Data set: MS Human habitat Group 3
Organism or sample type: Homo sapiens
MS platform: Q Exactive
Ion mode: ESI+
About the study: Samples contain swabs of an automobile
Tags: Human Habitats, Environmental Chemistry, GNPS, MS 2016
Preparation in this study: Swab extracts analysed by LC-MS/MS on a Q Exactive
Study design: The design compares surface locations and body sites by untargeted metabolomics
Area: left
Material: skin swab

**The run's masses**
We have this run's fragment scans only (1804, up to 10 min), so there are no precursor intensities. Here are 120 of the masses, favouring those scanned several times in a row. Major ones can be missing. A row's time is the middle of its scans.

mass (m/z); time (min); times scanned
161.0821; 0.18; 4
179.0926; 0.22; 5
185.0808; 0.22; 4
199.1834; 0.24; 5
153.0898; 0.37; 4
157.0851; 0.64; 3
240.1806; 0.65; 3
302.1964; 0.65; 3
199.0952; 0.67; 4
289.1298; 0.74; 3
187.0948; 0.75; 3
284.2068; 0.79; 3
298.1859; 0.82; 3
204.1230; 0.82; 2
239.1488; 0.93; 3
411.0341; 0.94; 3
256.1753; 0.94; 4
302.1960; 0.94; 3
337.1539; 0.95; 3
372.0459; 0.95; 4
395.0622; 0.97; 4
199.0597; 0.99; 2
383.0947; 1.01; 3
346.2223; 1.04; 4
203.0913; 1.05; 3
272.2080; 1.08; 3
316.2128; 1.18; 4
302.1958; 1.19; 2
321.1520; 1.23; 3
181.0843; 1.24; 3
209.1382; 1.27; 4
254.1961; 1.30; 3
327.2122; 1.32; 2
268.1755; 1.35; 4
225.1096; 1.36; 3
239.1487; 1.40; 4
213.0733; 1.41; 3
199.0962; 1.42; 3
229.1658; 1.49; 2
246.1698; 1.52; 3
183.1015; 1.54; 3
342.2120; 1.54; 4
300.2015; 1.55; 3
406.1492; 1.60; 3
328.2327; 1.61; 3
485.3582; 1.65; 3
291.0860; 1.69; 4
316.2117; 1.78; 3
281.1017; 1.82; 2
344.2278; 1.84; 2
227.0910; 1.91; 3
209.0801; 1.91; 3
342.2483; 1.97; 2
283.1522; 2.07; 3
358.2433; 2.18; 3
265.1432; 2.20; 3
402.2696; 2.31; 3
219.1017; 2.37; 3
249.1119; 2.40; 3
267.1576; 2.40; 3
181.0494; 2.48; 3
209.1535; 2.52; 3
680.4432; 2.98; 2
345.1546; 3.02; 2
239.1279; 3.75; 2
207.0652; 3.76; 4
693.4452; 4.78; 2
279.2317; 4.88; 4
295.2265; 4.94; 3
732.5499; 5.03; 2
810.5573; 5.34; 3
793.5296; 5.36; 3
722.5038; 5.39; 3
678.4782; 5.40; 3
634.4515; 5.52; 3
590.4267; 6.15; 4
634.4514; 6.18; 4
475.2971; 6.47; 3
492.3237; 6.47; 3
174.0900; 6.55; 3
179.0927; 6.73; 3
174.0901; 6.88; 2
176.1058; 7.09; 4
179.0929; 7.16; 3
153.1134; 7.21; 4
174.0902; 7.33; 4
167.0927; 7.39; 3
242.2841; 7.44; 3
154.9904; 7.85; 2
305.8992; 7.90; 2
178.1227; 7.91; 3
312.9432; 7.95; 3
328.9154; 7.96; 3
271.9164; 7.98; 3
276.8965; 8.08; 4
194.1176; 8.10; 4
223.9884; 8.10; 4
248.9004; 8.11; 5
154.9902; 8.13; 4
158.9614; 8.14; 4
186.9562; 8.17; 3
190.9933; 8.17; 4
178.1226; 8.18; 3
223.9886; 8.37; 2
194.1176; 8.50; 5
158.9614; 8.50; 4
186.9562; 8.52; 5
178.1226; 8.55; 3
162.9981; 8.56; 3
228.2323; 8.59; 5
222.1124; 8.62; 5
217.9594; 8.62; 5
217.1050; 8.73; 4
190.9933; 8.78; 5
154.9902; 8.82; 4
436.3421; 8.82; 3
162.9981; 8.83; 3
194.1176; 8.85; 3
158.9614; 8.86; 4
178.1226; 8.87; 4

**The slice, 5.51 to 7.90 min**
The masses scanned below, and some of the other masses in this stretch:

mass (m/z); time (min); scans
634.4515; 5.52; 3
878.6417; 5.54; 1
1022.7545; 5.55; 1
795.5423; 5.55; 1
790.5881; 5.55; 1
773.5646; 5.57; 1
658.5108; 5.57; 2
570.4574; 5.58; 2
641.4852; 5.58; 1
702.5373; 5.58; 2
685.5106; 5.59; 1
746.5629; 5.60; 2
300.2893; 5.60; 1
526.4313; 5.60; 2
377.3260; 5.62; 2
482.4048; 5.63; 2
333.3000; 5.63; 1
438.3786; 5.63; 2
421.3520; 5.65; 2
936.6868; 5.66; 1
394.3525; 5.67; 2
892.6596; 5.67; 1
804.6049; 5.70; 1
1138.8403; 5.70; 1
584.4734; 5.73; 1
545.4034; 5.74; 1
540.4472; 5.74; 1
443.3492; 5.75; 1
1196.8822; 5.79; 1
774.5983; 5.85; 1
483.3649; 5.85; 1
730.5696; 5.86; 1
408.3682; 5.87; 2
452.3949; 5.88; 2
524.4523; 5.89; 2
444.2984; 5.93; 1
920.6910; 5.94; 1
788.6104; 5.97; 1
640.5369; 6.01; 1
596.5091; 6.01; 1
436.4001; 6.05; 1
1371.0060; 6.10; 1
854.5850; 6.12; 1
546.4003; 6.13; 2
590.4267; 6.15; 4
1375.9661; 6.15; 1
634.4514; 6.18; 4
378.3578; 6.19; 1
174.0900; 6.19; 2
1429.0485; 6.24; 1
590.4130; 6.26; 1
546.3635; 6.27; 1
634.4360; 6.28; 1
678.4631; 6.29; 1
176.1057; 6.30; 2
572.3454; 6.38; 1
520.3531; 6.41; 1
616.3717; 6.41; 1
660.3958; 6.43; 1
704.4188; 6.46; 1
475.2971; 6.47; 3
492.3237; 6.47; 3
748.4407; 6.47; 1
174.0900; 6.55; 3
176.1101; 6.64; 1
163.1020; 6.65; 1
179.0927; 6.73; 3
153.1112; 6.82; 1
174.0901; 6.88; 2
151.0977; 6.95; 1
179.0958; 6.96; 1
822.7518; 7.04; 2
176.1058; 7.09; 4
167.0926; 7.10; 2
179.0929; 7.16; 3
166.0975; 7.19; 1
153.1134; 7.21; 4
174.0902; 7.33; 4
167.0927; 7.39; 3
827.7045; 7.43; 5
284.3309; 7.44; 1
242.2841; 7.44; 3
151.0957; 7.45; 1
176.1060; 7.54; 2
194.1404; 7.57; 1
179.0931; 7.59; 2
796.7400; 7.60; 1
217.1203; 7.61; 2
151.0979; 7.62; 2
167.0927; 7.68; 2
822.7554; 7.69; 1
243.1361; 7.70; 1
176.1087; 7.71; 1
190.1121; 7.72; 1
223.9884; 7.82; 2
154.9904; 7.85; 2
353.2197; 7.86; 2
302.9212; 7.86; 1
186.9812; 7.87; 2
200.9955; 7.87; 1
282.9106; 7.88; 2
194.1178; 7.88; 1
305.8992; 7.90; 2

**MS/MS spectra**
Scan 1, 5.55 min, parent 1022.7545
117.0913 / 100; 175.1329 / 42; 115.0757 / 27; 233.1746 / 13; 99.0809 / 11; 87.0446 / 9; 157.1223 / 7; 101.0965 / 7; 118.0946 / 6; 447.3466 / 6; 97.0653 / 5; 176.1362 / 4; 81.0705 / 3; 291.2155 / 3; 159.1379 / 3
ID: Tentatively CC(O)COC(C)COC(C)COC(C)COC(C)COC(C)COC(C)COC(C)COC(C)COC(C)COC(C)COC(C)COC(C)COC(C)COC(C)COC(C)COC(C)CO (C51H104O18, [M+NH4]+).
Structure candidates for C51H104O18 [M+NH4]+, most likely first:
0.60 CC(O)COC(C)COC(C)COC(C)COC(C)COC(C)COC(C)COC(C)COC(C)COC(C)COC(C)COC(C)COC(C)COC(C)COC(C)COC(C)COC(C)CO
0.40 none of these
Peak assignments:
m/z 447.3466 C28H47O4+
m/z 233.1746 C12H25O4+
m/z 175.1329 C9H19O3+
m/z 157.1223 C9H17O2+
m/z 117.0913 C6H13O2+
m/z 115.0757 C6H11O2+
m/z 101.0965 C6H13O+
m/z 99.0809 C6H11O+
m/z 97.0653 C6H9O+
m/z 87.0446 C4H7O2+

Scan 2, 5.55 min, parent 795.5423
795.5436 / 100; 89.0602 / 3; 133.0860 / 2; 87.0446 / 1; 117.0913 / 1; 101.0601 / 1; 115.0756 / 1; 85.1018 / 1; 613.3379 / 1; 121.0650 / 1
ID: C39H80NaO14+; most likely C39H80O14 as [M+Na]+. No structure assigned. This ion alone may not settle the call.
Peak assignments:
m/z 795.5436 C39H80NaO14+ precursor
m/z 121.0650 C8H9O+
m/z 117.0913 C6H13O2+
m/z 115.0756 C6H11O2+
m/z 101.0601 C5H9O2+
m/z 89.0602 C4H9O2+
m/z 87.0446 C4H7O2+
m/z 85.1018 C6H13+

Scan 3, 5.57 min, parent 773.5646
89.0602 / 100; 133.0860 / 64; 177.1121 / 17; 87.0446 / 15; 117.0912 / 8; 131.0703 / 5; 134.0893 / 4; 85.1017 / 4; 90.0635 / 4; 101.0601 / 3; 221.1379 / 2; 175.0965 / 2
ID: By mass alone: 131.0703 C6H11O3+, 117.0912 C6H13O2+, 89.0602 C4H9O2+, 87.0446 C4H7O2+. Often a marker: 89.0602 (polyethylene glycol unit); isomers are possible.

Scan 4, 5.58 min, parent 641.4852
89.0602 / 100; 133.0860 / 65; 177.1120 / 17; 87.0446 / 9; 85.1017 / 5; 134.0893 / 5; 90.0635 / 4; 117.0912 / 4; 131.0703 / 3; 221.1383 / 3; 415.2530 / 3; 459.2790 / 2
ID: Ion formula probably C33H69O11+. This scan alone may not settle the call.
Peak assignments:
m/z 117.0912 C6H13O2+
m/z 89.0602 C4H9O2+
m/z 87.0446 C4H7O2+
m/z 85.1017 C6H13+

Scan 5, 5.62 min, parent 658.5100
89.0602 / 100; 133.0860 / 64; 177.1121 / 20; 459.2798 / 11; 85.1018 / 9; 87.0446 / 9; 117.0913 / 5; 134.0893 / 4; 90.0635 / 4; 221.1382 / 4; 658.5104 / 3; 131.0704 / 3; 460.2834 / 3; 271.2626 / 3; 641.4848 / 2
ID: [M+NH4]+ of C33H68O11; a weak lead is C13-Alcohol-10-ethoxylate, CCCCCCCCCCCCCOCCOCCOCCOCCOCCOCCOCCOCCOCCOCCO or something close to it.
Structure candidates for C33H68O11 [M+NH4]+, most likely first:
0.41 C13-Alcohol-10-ethoxylate, CCCCCCCCCCCCCOCCOCCOCCOCCOCCOCCOCCOCCOCCOCCO
0.05 CC(C)CCCCCCCCCCOCCOCCOCCOCCOCCOCCOCCOCCOCCOCCO
0.54 none of these
Peak assignments:
m/z 658.5104 C33H72NO11+ precursor
m/z 459.2798 C20H43O11+ loss of C13H29N
m/z 117.0913 C6H13O2+
m/z 89.0602 C4H9O2+
m/z 87.0446 C4H7O2+
m/z 85.1018 C6H13+

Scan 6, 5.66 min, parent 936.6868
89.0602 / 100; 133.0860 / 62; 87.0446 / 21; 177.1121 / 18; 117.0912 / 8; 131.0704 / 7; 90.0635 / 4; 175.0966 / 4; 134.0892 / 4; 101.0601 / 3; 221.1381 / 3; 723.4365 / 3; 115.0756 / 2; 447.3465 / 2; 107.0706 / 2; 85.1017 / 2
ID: [M+NH4]+ of C46H94O17; a weak lead is CCCCCCCCCCCCCCOCCOCCOCCOCCOCCOCCOCCOCCOCCOCCOCCOCCOCCOCCOCCOCCO or something close to it. Class: Organooxygen compounds.
Structure candidates for C46H94O17 [M+NH4]+, most likely first:
0.41 CCCCCCCCCCCCCCOCCOCCOCCOCCOCCOCCOCCOCCOCCOCCOCCOCCOCCOCCOCCOCCO
0.59 none of these
Peak assignments:
m/z 131.0704 C6H11O3+
m/z 117.0912 C6H13O2+
m/z 89.0602 C4H9O2+
m/z 87.0446 C4H7O2+

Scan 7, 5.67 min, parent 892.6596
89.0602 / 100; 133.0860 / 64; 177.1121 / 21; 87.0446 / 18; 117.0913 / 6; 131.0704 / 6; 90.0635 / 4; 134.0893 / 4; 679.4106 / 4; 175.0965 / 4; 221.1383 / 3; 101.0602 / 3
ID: [M+NH4]+ of C44H90O16; a weak lead is CCCCCCCCCCCCCCOCCOCCOCCOCCOCCOCCOCCOCCOCCOCCOCCOCCOCCOCCOCCO or something close to it.
Structure candidates for C44H90O16 [M+NH4]+, most likely first:
0.33 CCCCCCCCCCCCCCOCCOCCOCCOCCOCCOCCOCCOCCOCCOCCOCCOCCOCCOCCOCCO
0.67 none of these
Peak assignments:
m/z 679.4106 C30H63O16+
m/z 131.0704 C6H11O3+
m/z 117.0913 C6H13O2+
m/z 89.0602 C4H9O2+
m/z 87.0446 C4H7O2+

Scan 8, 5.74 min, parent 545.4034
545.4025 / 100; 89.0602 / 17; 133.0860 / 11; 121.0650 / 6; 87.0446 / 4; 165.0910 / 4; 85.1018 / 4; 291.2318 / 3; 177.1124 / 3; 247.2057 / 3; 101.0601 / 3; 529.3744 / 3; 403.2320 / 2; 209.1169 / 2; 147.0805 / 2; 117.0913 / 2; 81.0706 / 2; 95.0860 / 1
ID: C28H58NaO8+; most likely C28H58O8 as [M+Na]+. No structure assigned. Class: Organooxygen compounds. This ion alone may not settle the call.
Peak assignments:
m/z 545.4025 C28H58NaO8+ precursor
m/z 403.2320 C18H36NaO8+ loss of C10H22
m/z 291.2318 C19H31O2+
m/z 247.2057 C17H27O+
m/z 209.1169 C12H17O3+
m/z 165.0910 C10H13O2+
m/z 147.0805 C10H11O+
m/z 121.0650 C8H9O+
m/z 117.0913 C6H13O2+
m/z 101.0601 C5H9O2+
m/z 95.0860 C7H11+
m/z 87.0446 C4H7O2+
m/z 85.1018 C6H13+
m/z 81.0706 C6H9+

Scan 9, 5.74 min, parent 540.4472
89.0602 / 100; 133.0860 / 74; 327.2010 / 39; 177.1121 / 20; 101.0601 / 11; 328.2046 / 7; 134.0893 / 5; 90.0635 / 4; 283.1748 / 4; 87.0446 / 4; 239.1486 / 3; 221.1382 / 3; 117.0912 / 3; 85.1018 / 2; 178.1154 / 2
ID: Appears at about the same time as scan 8, and the two masses fit one molecule, C28H58O8, as [M+Na]+ there and [M+NH4]+ here. [M+NH4]+ of C28H58O8; a weak lead is CCCCCCCCCCCCCCOCCOCCOCCOCCOCCOCCOCCO or something close to it.
Peak assignments:
m/z 327.2010 C14H31O8+
m/z 283.1748 C12H27O7+
m/z 101.0601 C5H9O2+

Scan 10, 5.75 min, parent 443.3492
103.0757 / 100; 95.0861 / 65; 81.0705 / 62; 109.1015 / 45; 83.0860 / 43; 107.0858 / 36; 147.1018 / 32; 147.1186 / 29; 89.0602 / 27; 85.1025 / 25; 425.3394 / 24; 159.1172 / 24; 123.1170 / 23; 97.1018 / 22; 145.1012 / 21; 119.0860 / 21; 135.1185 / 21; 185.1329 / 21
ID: Mass differences fit H2O to 425.3394. By mass alone: 159.1172 C12H15+, 147.1018 C7H15O3+, 145.1012 C11H13+, 123.1170 C9H15+, 119.0860 C9H11+, 109.1015 C8H13+, 107.0858 C8H11+, 103.0757 C5H11O2+, 97.1018 C7H13+, 95.0861 C7H11+, 89.0602 C4H9O2+, 83.0860 C6H11+, 81.0705 C6H9+. Often a marker: 89.0602 (polyethylene glycol unit); isomers are possible. Candidate ion formulas, none certain: C24H47N2O5+ 0.26.

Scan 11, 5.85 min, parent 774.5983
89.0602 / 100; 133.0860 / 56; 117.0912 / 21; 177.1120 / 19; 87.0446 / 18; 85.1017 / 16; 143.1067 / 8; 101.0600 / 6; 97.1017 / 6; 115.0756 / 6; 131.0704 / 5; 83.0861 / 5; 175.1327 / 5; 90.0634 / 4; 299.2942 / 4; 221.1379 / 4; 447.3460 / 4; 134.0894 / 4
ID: By mass alone: 143.1067 C8H15O2+, 131.0704 C6H11O3+, 117.0912 C6H13O2+, 115.0756 C6H11O2+, 101.0600 C5H9O2+, 97.1017 C7H13+, 89.0602 C4H9O2+, 87.0446 C4H7O2+, 85.1017 C6H13+, 83.0861 C6H11+. Often a marker: 89.0602 (polyethylene glycol unit); isomers are possible.

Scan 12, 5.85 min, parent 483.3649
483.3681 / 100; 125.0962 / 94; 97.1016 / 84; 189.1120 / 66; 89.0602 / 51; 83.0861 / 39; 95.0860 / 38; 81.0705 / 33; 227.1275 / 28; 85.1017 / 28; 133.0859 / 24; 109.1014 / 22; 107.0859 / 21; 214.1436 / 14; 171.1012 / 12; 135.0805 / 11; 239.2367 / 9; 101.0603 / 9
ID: By mass alone: 135.0805 C9H11O+, 125.0962 C8H13O+, 109.1014 C8H13+, 107.0859 C8H11+, 101.0603 C5H9O2+, 97.1016 C7H13+, 95.0860 C7H11+, 89.0602 C4H9O2+, 85.1017 C6H13+, 83.0861 C6H11+, 81.0705 C6H9+. Often a marker: 89.0602 (polyethylene glycol unit); isomers are possible. Candidate ion formulas, none certain: C26H52NaO6+ 0.08.

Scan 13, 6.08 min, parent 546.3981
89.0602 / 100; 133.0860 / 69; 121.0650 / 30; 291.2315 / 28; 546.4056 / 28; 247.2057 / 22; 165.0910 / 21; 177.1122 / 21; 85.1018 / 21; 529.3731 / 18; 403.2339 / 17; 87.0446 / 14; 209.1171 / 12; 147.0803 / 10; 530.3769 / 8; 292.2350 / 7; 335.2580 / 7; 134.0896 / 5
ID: [M+NH4]+ of C29H52O8; a weak lead is CCCCCCCCCc1ccc(OCCOCCOCCOCCOCCOCCOCCO)cc1 or something close to it.
Structure candidates for C29H52O8 [M+NH4]+, most likely first:
0.22 CCCCCCCCCc1ccc(OCCOCCOCCOCCOCCOCCOCCO)cc1
0.18 CCCCCCC(C)(C)c1ccc(OCCOCCOCCOCCOCCOCCOCCO)cc1
0.60 none of these
Peak assignments:
m/z 546.4056 C29H56NO8+ precursor
m/z 529.3731 C29H53O8+ loss of NH3
m/z 403.2339 C20H35O8+ loss of C9H21N
m/z 291.2315 C19H31O2+
m/z 247.2057 C17H27O+
m/z 209.1171 C12H17O3+
m/z 165.0910 C10H13O2+
m/z 147.0803 C10H11O+
m/z 121.0650 C8H9O+
m/z 87.0446 C4H7O2+
m/z 85.1018 C6H13+

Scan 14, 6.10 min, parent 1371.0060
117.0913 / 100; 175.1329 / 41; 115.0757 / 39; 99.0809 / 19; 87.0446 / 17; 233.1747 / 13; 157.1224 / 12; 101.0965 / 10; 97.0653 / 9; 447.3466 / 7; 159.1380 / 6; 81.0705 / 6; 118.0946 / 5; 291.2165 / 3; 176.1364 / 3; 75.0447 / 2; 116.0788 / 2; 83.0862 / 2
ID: [M+NH4]+ of C69H140O24, probably CC(O)COC(C)COC(C)COC(C)COC(C)COC(C)COC(C)COC(C)COC(C)COC(C)COC(C)COC(C)COC(C)COC(C)COC(C)COC(C)COC(C)COC(C)COC(C)COC(C)COC(C)COC(C)COC(C)CO.
Structure candidates for C69H140O24 [M+NH4]+, most likely first:
0.72 CC(O)COC(C)COC(C)COC(C)COC(C)COC(C)COC(C)COC(C)COC(C)COC(C)COC(C)COC(C)COC(C)COC(C)COC(C)COC(C)COC(C)COC(C)COC(C)COC(C)COC(C)COC(C)COC(C)CO
0.28 none of these
Peak assignments:
m/z 447.3466 C28H47O4+
m/z 233.1747 C12H25O4+
m/z 175.1329 C9H19O3+
m/z 159.1380 C9H19O2+
m/z 157.1224 C9H17O2+
m/z 117.0913 C6H13O2+
m/z 115.0757 C6H11O2+
m/z 101.0965 C6H13O+
m/z 99.0809 C6H11O+
m/z 97.0653 C6H9O+
m/z 87.0446 C4H7O2+
m/z 81.0705 C6H9+

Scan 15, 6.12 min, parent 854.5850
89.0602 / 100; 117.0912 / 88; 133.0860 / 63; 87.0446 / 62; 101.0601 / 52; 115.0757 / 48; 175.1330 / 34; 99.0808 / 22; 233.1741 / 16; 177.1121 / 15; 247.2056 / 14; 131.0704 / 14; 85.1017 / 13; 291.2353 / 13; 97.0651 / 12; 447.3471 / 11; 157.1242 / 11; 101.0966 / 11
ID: [M+NH4]+ of C43H80O15; a weak lead is CCCCCCCCCc1ccc(OCCOCCOCCOCCOCCOCCOCCOCCOCCOCCOCCOCCOCCOCCO)cc1 or something close to it. This scan alone may not settle the call.
Structure candidates for C43H80O15 [M+NH4]+, most likely first:
0.27 CCCCCCCCCc1ccc(OCCOCCOCCOCCOCCOCCOCCOCCOCCOCCOCCOCCOCCOCCO)cc1
0.05 CCC(C)CCC(CC)c1ccc(OCCOCCOCCOCCOCCOCCOCCOCCOCCOCCOCCOCCOCCOCCO)cc1
0.03 CCCCCCC(C)(C)c1ccc(OCCOCCOCCOCCOCCOCCOCCOCCOCCOCCOCCOCCOCCOCCO)cc1
0.65 none of these
Peak assignments:
m/z 447.3471 C28H47O4+
m/z 247.2056 C17H27O+
m/z 233.1741 C12H25O4+
m/z 175.1330 C9H19O3+
m/z 131.0704 C6H11O3+
m/z 117.0912 C6H13O2+
m/z 115.0757 C6H11O2+
m/z 101.0966 C6H13O+
m/z 101.0601 C5H9O2+
m/z 99.0808 C6H11O+
m/z 97.0651 C6H9O+
m/z 89.0602 C4H9O2+
m/z 87.0446 C4H7O2+
m/z 85.1017 C6H13+

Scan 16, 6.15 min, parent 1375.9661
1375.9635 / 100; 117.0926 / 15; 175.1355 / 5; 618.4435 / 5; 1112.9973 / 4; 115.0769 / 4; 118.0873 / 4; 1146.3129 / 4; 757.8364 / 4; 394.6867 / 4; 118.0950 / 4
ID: Elutes with scan 14, and the two masses fit one molecule, C69H140O24, as [M+NH4]+ there and [M+Na]+ here. That would make the ion C69H140NaO24+.

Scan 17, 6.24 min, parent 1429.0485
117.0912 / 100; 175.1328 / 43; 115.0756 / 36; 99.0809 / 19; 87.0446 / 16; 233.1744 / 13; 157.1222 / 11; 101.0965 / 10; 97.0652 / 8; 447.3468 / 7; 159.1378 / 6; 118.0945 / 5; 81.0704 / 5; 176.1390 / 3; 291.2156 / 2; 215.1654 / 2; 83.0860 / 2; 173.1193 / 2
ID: Tentatively CC(O)COC(C)COC(C)COC(C)COC(C)COC(C)COC(C)COC(C)COC(C)COC(C)COC(C)COC(C)COC(C)COC(C)COC(C)COC(C)COC(C)COC(C)COC(C)COC(C)COC(C)COC(C)COC(C)COC(C)CO (C72H146O25, [M+NH4]+).
Structure candidates for C72H146O25 [M+NH4]+, most likely first:
0.65 CC(O)COC(C)COC(C)COC(C)COC(C)COC(C)COC(C)COC(C)COC(C)COC(C)COC(C)COC(C)COC(C)COC(C)COC(C)COC(C)COC(C)COC(C)COC(C)COC(C)COC(C)COC(C)COC(C)COC(C)CO
0.35 none of these
Peak assignments:
m/z 447.3468 C28H47O4+
m/z 233.1744 C12H25O4+
m/z 175.1328 C9H19O3+
m/z 159.1378 C9H19O2+
m/z 157.1222 C9H17O2+
m/z 117.0912 C6H13O2+
m/z 115.0756 C6H11O2+
m/z 101.0965 C6H13O+
m/z 99.0809 C6H11O+
m/z 97.0652 C6H9O+
m/z 87.0446 C4H7O2+
m/z 81.0704 C6H9+

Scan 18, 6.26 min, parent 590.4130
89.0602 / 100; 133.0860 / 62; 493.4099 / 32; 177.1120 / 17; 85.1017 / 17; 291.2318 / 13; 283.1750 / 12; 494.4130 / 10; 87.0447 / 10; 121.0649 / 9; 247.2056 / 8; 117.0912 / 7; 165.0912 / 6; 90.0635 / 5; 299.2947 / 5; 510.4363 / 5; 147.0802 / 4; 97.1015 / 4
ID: By mass alone: 121.0649 C8H9O+, 117.0912 C6H13O2+, 89.0602 C4H9O2+, 87.0447 C4H7O2+, 85.1017 C6H13+. Often a marker: 89.0602 (polyethylene glycol unit); isomers are possible.

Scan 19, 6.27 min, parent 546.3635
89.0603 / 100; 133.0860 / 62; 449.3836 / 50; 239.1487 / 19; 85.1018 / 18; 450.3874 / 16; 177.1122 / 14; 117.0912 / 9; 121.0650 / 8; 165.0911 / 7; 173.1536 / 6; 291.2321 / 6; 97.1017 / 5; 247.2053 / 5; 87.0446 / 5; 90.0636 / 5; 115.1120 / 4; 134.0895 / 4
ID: By mass alone: 173.1536 C10H21O2+, 121.0650 C8H9O+, 117.0912 C6H13O2+, 97.1017 C7H13+, 89.0603 C4H9O2+, 87.0446 C4H7O2+, 85.1018 C6H13+. Often a marker: 89.0603 (polyethylene glycol unit); isomers are possible.

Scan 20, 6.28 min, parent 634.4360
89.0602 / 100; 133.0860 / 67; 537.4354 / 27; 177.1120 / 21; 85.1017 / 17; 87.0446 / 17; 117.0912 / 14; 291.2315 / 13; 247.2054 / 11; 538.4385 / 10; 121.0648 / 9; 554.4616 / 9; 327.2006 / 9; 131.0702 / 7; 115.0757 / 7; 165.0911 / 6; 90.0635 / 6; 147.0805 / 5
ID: By mass alone: 131.0702 C6H11O3+, 121.0648 C8H9O+, 117.0912 C6H13O2+, 115.0757 C6H11O2+, 89.0602 C4H9O2+, 87.0446 C4H7O2+, 85.1017 C6H13+. Often a marker: 89.0602 (polyethylene glycol unit); isomers are possible. Candidate ion formulas, none certain: C33H64NO8S+ 0.14.

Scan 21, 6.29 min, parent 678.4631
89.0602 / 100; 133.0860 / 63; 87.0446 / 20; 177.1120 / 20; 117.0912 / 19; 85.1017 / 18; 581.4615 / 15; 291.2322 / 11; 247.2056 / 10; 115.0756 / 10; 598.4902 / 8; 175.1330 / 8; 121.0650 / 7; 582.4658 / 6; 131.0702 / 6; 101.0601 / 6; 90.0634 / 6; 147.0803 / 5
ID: By mass alone: 131.0702 C6H11O3+, 121.0650 C8H9O+, 117.0912 C6H13O2+, 115.0756 C6H11O2+, 101.0601 C5H9O2+, 89.0602 C4H9O2+, 87.0446 C4H7O2+, 85.1017 C6H13+. Often a marker: 89.0602 (polyethylene glycol unit); isomers are possible.

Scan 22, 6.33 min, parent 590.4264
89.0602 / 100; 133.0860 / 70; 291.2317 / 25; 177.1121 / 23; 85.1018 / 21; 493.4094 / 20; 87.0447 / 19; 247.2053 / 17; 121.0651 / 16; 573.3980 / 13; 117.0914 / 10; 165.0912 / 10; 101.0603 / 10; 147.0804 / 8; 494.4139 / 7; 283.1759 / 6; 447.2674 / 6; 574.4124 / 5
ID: [M+NH4]+ of C31H56O9; a weak lead is CCCCCCCCCc1ccc(OCCOCCOCCOCCOCCOCCOCCOCCO)cc1 or something close to it.
Structure candidates for C31H56O9 [M+NH4]+, most likely first:
0.30 CCCCCCCCCc1ccc(OCCOCCOCCOCCOCCOCCOCCOCCO)cc1
0.20 CCCCCCC(C)(C)c1ccc(OCCOCCOCCOCCOCCOCCOCCOCCO)cc1
0.50 none of these
Peak assignments:
m/z 493.4094 C27H57O7+ loss of C4H3NO2
m/z 291.2317 C19H31O2+
m/z 283.1759 C12H27O7+
m/z 247.2053 C17H27O+
m/z 165.0912 C10H13O2+
m/z 147.0804 C10H11O+
m/z 121.0651 C8H9O+
m/z 117.0914 C6H13O2+
m/z 101.0603 C5H9O2+
m/z 87.0447 C4H7O2+
m/z 85.1018 C6H13+

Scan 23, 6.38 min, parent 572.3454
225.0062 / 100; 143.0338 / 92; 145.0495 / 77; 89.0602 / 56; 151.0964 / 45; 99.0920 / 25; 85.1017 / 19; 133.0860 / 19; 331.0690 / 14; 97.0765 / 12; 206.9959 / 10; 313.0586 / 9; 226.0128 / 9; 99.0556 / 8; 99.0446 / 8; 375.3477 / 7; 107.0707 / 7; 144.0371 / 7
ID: By mass alone: 107.0707 C4H11O3+, 99.0920 C5H11N2+, 99.0556 C4H7N2O+, 99.0446 C5H7O2+, 97.0765 C5H9N2+, 89.0602 C4H9O2+, 85.1017 C6H13+. Often a marker: 89.0602 (polyethylene glycol unit); isomers are possible.

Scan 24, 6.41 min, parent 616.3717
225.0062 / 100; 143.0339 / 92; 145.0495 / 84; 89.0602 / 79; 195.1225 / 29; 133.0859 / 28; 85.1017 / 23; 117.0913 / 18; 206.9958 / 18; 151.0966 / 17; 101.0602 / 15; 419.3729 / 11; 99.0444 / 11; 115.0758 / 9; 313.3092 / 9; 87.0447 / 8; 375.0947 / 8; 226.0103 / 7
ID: C28H58NO11S+; most likely C28H54O11S as [M+NH4]+. No structure assigned.
Peak assignments:
m/z 419.3729 C24H51O5+ loss of C4H7NO6S
m/z 225.0062 C6H9O7S+
m/z 206.9958 C6H7O6S+
m/z 195.1225 C8H19O5+
m/z 151.0966 C6H15O4+
m/z 145.0495 C6H9O4+
m/z 143.0339 C6H7O4+
m/z 117.0913 C6H13O2+
m/z 115.0758 C6H11O2+
m/z 101.0602 C5H9O2+
m/z 99.0444 C5H7O2+
m/z 89.0602 C4H9O2+
m/z 87.0447 C4H7O2+
m/z 85.1017 C6H13+

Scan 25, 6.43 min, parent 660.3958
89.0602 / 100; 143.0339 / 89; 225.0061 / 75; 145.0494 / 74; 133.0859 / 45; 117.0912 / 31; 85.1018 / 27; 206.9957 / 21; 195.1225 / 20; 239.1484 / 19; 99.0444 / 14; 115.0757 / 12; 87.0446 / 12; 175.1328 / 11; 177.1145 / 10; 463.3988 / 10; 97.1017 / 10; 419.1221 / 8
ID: Ion formula probably C33H58NO12+. The call may need more than this one scan.
Peak assignments:
m/z 239.1484 C10H23O6+
m/z 195.1225 C8H19O5+
m/z 175.1328 C9H19O3+
m/z 145.0494 C6H9O4+
m/z 143.0339 C6H7O4+
m/z 117.0912 C6H13O2+
m/z 115.0757 C6H11O2+
m/z 99.0444 C5H7O2+
m/z 97.1017 C7H13+
m/z 89.0602 C4H9O2+
m/z 87.0446 C4H7O2+
m/z 85.1018 C6H13+

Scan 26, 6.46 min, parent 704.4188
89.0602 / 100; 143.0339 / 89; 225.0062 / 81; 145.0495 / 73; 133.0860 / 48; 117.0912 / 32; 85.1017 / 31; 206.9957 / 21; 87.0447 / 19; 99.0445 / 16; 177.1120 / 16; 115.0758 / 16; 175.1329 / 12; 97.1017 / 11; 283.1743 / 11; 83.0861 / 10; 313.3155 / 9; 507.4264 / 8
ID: By mass alone: 117.0912 C6H13O2+, 115.0758 C6H11O2+, 99.0445 C5H7O2+, 97.1017 C7H13+, 89.0602 C4H9O2+, 87.0447 C4H7O2+, 85.1017 C6H13+, 83.0861 C6H11+. Often a marker: 89.0602 (polyethylene glycol unit); isomers are possible.

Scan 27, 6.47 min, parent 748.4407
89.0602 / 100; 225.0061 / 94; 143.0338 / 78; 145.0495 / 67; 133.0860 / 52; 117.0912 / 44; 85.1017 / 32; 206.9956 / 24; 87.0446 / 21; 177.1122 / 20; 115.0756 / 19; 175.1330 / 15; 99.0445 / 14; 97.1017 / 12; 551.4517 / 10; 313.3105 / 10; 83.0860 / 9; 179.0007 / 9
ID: By mass alone: 117.0912 C6H13O2+, 115.0756 C6H11O2+, 99.0445 C5H7O2+, 97.1017 C7H13+, 89.0602 C4H9O2+, 87.0446 C4H7O2+, 85.1017 C6H13+, 83.0860 C6H11+. Often a marker: 89.0602 (polyethylene glycol unit); isomers are possible.

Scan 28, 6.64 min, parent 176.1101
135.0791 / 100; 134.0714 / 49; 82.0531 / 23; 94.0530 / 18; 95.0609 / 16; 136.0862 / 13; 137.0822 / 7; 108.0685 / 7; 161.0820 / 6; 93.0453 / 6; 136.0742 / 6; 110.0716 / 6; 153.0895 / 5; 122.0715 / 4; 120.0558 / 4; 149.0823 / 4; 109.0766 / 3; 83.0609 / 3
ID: No confident match or formula.

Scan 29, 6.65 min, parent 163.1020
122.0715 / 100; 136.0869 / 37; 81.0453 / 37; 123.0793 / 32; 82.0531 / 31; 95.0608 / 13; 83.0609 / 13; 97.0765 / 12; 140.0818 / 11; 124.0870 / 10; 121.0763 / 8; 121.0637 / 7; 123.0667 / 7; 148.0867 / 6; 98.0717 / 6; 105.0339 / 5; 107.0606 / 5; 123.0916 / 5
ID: Not annotated.

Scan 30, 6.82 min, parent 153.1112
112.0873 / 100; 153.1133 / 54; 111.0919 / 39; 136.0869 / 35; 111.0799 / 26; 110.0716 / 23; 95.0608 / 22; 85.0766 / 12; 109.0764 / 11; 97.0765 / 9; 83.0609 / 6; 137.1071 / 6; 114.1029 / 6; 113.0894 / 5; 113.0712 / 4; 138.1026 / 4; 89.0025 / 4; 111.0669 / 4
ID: By mass alone: 114.1029 C5H12N3+, 85.0766 C4H9N2+.

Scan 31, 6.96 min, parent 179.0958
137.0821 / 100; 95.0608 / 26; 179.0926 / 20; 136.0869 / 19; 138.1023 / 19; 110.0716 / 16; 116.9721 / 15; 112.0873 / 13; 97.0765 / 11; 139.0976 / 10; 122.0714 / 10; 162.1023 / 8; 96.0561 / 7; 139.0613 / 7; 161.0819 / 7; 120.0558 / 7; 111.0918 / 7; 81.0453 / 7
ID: No annotation.

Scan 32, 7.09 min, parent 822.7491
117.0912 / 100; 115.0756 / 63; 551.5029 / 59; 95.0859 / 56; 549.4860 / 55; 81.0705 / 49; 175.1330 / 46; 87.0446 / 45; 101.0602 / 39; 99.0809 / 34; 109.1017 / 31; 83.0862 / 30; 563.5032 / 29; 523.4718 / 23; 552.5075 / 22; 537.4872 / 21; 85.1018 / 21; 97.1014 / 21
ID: By mass alone: 117.0912 C6H13O2+, 115.0756 C6H11O2+, 109.1017 C8H13+, 101.0602 C5H9O2+, 99.0809 C6H11O+, 97.1014 C7H13+, 95.0859 C7H11+, 87.0446 C4H7O2+, 85.1018 C6H13+, 83.0862 C6H11+, 81.0705 C6H9+.

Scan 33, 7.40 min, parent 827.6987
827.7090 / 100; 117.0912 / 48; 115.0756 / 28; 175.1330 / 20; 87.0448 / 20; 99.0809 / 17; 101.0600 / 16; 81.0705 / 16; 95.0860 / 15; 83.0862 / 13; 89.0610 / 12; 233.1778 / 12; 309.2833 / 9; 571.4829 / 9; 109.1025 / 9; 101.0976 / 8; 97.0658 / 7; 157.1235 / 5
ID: By mass alone: 117.0912 C6H13O2+, 115.0756 C6H11O2+, 101.0600 C5H9O2+, 99.0809 C6H11O+, 95.0860 C7H11+, 87.0448 C4H7O2+, 83.0862 C6H11+, 81.0705 C6H9+.

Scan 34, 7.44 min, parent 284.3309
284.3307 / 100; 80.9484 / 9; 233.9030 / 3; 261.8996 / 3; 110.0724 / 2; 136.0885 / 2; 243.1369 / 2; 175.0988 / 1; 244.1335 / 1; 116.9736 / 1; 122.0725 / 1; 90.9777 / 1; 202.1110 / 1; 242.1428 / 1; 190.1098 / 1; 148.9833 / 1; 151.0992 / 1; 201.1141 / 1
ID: Unassigned.

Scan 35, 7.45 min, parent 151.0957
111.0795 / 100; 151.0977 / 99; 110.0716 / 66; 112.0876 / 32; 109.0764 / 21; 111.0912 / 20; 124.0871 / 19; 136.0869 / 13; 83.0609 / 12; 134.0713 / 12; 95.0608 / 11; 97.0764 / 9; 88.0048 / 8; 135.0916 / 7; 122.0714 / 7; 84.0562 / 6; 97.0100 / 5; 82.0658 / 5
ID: By mass alone: 97.0764 C5H9N2+, 84.0562 C3H6N3+, 83.0609 C4H7N2+.

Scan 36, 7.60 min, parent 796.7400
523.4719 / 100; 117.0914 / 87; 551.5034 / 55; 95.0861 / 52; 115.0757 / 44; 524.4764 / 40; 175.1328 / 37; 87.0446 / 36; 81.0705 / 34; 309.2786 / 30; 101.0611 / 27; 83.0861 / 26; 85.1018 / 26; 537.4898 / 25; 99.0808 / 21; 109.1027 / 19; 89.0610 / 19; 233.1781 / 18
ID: Lipid: TG 46:0 (C49H94O6, [M+NH4]+).
Peak assignments:
m/z 551.5034 C35H67O4+
m/z 537.4898 C34H65O4+
m/z 523.4719 C33H63O4+
m/z 309.2786 C20H37O2+
m/z 233.1781 C15H23NO+•
m/z 175.1328 C9H19O3+
m/z 117.0914 C6H13O2+
m/z 115.0757 C6H11O2+
m/z 99.0808 C6H11O+
m/z 95.0861 C7H11+
m/z 87.0446 C4H7O2+
m/z 85.1018 C6H13+
m/z 83.0861 C6H11+
m/z 81.0705 C6H9+

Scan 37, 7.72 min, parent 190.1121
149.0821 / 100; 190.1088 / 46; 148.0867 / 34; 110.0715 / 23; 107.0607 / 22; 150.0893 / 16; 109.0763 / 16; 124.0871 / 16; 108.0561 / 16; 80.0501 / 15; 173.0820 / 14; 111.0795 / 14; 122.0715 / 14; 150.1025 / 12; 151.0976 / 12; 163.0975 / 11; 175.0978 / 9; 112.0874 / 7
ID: By mass alone: 112.0874 C5H10N3+.

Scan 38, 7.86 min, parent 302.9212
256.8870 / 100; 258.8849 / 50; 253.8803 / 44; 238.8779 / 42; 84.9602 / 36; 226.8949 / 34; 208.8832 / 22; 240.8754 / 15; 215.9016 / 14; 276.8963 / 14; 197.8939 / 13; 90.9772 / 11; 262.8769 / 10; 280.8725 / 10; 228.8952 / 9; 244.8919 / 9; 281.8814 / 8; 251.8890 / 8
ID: Reads as inorganic or metal-containing ion.

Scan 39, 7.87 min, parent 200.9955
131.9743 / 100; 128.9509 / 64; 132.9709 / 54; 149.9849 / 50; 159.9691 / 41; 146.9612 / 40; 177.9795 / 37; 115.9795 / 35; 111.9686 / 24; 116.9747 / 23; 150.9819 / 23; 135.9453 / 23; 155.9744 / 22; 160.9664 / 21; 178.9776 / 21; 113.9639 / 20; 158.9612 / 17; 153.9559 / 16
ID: Reads as inorganic or metal-containing ion.

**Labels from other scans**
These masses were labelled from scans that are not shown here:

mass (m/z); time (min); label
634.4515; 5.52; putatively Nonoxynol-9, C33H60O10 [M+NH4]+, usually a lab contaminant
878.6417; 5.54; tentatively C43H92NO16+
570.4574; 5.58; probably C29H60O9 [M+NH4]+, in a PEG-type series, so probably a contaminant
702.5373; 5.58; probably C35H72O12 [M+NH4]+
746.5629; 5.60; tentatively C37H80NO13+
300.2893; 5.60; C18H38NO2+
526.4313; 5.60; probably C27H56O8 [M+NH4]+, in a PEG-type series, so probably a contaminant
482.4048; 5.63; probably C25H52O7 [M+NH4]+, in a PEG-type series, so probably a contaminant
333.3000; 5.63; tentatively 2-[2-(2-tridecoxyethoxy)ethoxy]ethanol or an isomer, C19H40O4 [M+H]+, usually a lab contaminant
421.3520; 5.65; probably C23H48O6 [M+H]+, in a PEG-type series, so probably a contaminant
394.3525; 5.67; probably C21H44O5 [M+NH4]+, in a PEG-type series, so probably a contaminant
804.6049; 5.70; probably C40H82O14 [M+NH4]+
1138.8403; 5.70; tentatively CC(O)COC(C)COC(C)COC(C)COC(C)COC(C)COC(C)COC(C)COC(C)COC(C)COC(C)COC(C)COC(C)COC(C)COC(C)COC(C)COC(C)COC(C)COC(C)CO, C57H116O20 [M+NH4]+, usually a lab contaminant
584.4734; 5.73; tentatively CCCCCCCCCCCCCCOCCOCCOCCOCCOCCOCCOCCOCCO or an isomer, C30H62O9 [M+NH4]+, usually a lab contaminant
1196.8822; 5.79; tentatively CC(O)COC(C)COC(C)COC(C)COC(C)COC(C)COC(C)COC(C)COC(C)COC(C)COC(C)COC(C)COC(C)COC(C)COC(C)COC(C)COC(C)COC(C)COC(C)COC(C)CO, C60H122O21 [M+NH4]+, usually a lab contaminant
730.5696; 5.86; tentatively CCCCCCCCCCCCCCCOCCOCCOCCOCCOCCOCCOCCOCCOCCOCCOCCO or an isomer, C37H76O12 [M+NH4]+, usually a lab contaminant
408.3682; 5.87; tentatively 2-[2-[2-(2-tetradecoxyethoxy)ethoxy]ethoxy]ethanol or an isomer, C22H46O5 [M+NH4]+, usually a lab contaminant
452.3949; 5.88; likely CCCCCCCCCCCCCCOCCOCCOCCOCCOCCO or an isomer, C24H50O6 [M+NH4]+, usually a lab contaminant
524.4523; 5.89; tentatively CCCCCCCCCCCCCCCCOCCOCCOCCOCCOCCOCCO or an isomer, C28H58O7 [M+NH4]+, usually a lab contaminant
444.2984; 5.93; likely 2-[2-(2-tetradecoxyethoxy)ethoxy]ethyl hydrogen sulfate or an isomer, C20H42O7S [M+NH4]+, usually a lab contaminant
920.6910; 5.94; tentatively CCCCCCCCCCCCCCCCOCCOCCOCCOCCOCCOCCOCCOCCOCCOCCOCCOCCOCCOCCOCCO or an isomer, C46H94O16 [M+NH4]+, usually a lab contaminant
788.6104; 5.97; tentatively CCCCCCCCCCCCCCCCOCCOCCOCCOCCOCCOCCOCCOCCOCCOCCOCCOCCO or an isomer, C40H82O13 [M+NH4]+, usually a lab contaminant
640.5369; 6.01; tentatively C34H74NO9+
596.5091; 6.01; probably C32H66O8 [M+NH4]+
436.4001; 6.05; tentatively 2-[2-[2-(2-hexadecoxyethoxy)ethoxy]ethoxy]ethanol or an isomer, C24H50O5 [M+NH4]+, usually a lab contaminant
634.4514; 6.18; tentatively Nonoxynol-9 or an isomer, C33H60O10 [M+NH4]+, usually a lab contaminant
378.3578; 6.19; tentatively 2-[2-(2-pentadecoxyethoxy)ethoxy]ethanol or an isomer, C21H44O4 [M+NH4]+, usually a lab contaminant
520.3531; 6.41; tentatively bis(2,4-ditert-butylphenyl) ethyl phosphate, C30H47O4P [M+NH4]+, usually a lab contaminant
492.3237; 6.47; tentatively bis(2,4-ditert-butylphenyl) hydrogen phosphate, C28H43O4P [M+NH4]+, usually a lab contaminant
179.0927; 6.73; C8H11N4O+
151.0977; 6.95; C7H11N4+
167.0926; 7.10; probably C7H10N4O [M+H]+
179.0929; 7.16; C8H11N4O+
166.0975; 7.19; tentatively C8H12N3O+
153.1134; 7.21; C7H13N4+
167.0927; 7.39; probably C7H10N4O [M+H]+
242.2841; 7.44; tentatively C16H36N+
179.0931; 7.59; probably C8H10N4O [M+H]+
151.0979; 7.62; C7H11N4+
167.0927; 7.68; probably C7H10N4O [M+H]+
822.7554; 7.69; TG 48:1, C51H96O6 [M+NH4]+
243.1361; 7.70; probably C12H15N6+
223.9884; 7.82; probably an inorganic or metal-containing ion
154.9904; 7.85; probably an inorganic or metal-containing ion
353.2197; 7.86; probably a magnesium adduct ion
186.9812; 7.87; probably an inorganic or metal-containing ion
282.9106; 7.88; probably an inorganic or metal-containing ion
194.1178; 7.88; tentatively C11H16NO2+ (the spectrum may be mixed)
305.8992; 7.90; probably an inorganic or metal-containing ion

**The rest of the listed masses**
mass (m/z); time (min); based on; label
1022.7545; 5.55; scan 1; tentatively CC(O)COC(C)COC(C)COC(C)COC(C)COC(C)COC(C)COC(C)COC(C)COC(C)COC(C)COC(C)COC(C)COC(C)COC(C)COC(C)COC(C)CO, C51H104O18 [M+NH4]+, usually a lab contaminant
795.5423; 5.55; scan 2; probably C39H80O14 [M+Na]+
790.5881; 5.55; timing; probably [M+NH4]+ of the molecule that gives 795.5423 (C39H80O14)
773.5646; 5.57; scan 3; unknown
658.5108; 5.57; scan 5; tentatively C13-Alcohol-10-ethoxylate or an isomer, C33H68O11 [M+NH4]+, usually a lab contaminant
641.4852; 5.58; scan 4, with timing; probably [M+H]+ of the molecule that gives 658.5108 (tentatively C13-Alcohol-10-ethoxylate or an isomer), usually a lab contaminant
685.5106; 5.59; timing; probably [M+H]+ of the molecule that gives 702.5373 (C35H72O12)
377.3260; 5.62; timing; probably [M+H]+ of the molecule that gives 394.3525 (C21H44O5), in a PEG-type series, so probably a contaminant
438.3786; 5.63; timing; probably [M+NH4]+ of the molecule that gives 421.3520 (C23H48O6), in a PEG-type series, so probably a contaminant
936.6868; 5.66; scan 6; tentatively CCCCCCCCCCCCCCOCCOCCOCCOCCOCCOCCOCCOCCOCCOCCOCCOCCOCCOCCOCCOCCO or an isomer, C46H94O17 [M+NH4]+, usually a lab contaminant
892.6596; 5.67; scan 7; tentatively CCCCCCCCCCCCCCOCCOCCOCCOCCOCCOCCOCCOCCOCCOCCOCCOCCOCCOCCOCCO or an isomer, C44H90O16 [M+NH4]+, usually a lab contaminant
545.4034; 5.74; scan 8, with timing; probably [M+Na]+ of the molecule that gives 540.4472 (tentatively CCCCCCCCCCCCCCOCCOCCOCCOCCOCCOCCOCCO or an isomer), usually a lab contaminant
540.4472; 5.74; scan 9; tentatively CCCCCCCCCCCCCCOCCOCCOCCOCCOCCOCCOCCO or an isomer, C28H58O8 [M+NH4]+, usually a lab contaminant
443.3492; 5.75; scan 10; unknown
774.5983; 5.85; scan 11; unknown
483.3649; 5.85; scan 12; unknown
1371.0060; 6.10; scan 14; likely CC(O)COC(C)COC(C)COC(C)COC(C)COC(C)COC(C)COC(C)COC(C)COC(C)COC(C)COC(C)COC(C)COC(C)COC(C)COC(C)COC(C)COC(C)COC(C)COC(C)COC(C)COC(C)COC(C)CO, C69H140O24 [M+NH4]+, usually a lab contaminant
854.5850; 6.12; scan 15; tentatively CCCCCCCCCc1ccc(OCCOCCOCCOCCOCCOCCOCCOCCOCCOCCOCCOCCOCCOCCO)cc1 or an isomer, C43H80O15 [M+NH4]+, usually a lab contaminant
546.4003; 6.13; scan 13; tentatively CCCCCCCCCc1ccc(OCCOCCOCCOCCOCCOCCOCCO)cc1 or an isomer, C29H52O8 [M+NH4]+, usually a lab contaminant
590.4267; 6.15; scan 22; tentatively CCCCCCCCCc1ccc(OCCOCCOCCOCCOCCOCCOCCOCCO)cc1 or an isomer, C31H56O9 [M+NH4]+, usually a lab contaminant
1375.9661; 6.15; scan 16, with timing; probably [M+Na]+ of the molecule that gives 1371.0060 (C69H140O24), usually a lab contaminant
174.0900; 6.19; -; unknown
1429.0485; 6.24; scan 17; tentatively CC(O)COC(C)COC(C)COC(C)COC(C)COC(C)COC(C)COC(C)COC(C)COC(C)COC(C)COC(C)COC(C)COC(C)COC(C)COC(C)COC(C)COC(C)COC(C)COC(C)COC(C)COC(C)COC(C)COC(C)CO, C72H146O25 [M+NH4]+, usually a lab contaminant
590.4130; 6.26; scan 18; unknown
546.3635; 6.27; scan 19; unknown
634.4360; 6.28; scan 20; unknown
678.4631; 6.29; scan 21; unknown
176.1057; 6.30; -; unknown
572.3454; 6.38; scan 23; unknown
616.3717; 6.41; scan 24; probably C28H54O11S [M+NH4]+
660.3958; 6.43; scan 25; tentatively C33H58NO12+
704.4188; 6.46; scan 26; unknown
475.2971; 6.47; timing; probably [M+H]+ of the molecule that gives 492.3237 (C28H43O4P), usually a lab contaminant
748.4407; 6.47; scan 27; unknown
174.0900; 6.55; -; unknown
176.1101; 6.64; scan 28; unknown
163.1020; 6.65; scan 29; unknown
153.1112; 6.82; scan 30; unknown
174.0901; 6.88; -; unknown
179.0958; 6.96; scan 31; unknown
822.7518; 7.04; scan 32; unknown
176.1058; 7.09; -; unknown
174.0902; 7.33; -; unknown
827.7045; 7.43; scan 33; unknown
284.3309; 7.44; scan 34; unknown
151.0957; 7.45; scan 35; unknown
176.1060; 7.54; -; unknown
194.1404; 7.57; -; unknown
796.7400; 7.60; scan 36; TG 46:0, C49H94O6 [M+NH4]+
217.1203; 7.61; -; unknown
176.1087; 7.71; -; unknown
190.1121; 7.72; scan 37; unknown
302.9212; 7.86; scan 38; probably an inorganic or metal-containing ion
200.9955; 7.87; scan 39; probably an inorganic or metal-containing ion

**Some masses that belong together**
- At 5.55 min, 2 masses probably come from one molecule, C39H80O14: 795.5423 [M+Na]+ and 790.5881 [M+NH4]+.
- At 5.57 min, 2 masses probably come from one molecule, tentatively C13-Alcohol-10-ethoxylate or an isomer (C33H68O11), usually a lab contaminant: 658.5108 [M+NH4]+ and 641.4852 [M+H]+.
- At 5.58 min, 2 masses probably come from one molecule, C35H72O12: 702.5373 [M+NH4]+ and 685.5106 [M+H]+.
- At 5.65 min, 2 masses probably come from one molecule, C23H48O6, in a PEG-type series, so probably a contaminant: 421.3520 [M+H]+ and 438.3786 [M+NH4]+.
- At 5.67 min, 2 masses probably come from one molecule, C21H44O5, in a PEG-type series, so probably a contaminant: 394.3525 [M+NH4]+ and 377.3260 [M+H]+.
- At 5.74 min, 2 masses probably come from one molecule, tentatively CCCCCCCCCCCCCCOCCOCCOCCOCCOCCOCCOCCO or an isomer (C28H58O8), usually a lab contaminant: 540.4472 [M+NH4]+ and 545.4034 [M+Na]+.
- At 6.10 min, 2 masses probably come from one molecule, likely CC(O)COC(C)COC(C)COC(C)COC(C)COC(C)COC(C)COC(C)COC(C)COC(C)COC(C)COC(C)COC(C)COC(C)COC(C)COC(C)COC(C)COC(C)COC(C)COC(C)COC(C)COC(C)COC(C)CO (C69H140O24), usually a lab contaminant: 1371.0060 [M+NH4]+ and 1375.9661 [M+Na]+.
- At 6.47 min, 2 masses probably come from one molecule, tentatively bis(2,4-ditert-butylphenyl) hydrogen phosphate (C28H43O4P), usually a lab contaminant: 492.3237 [M+NH4]+ and 475.2971 [M+H]+.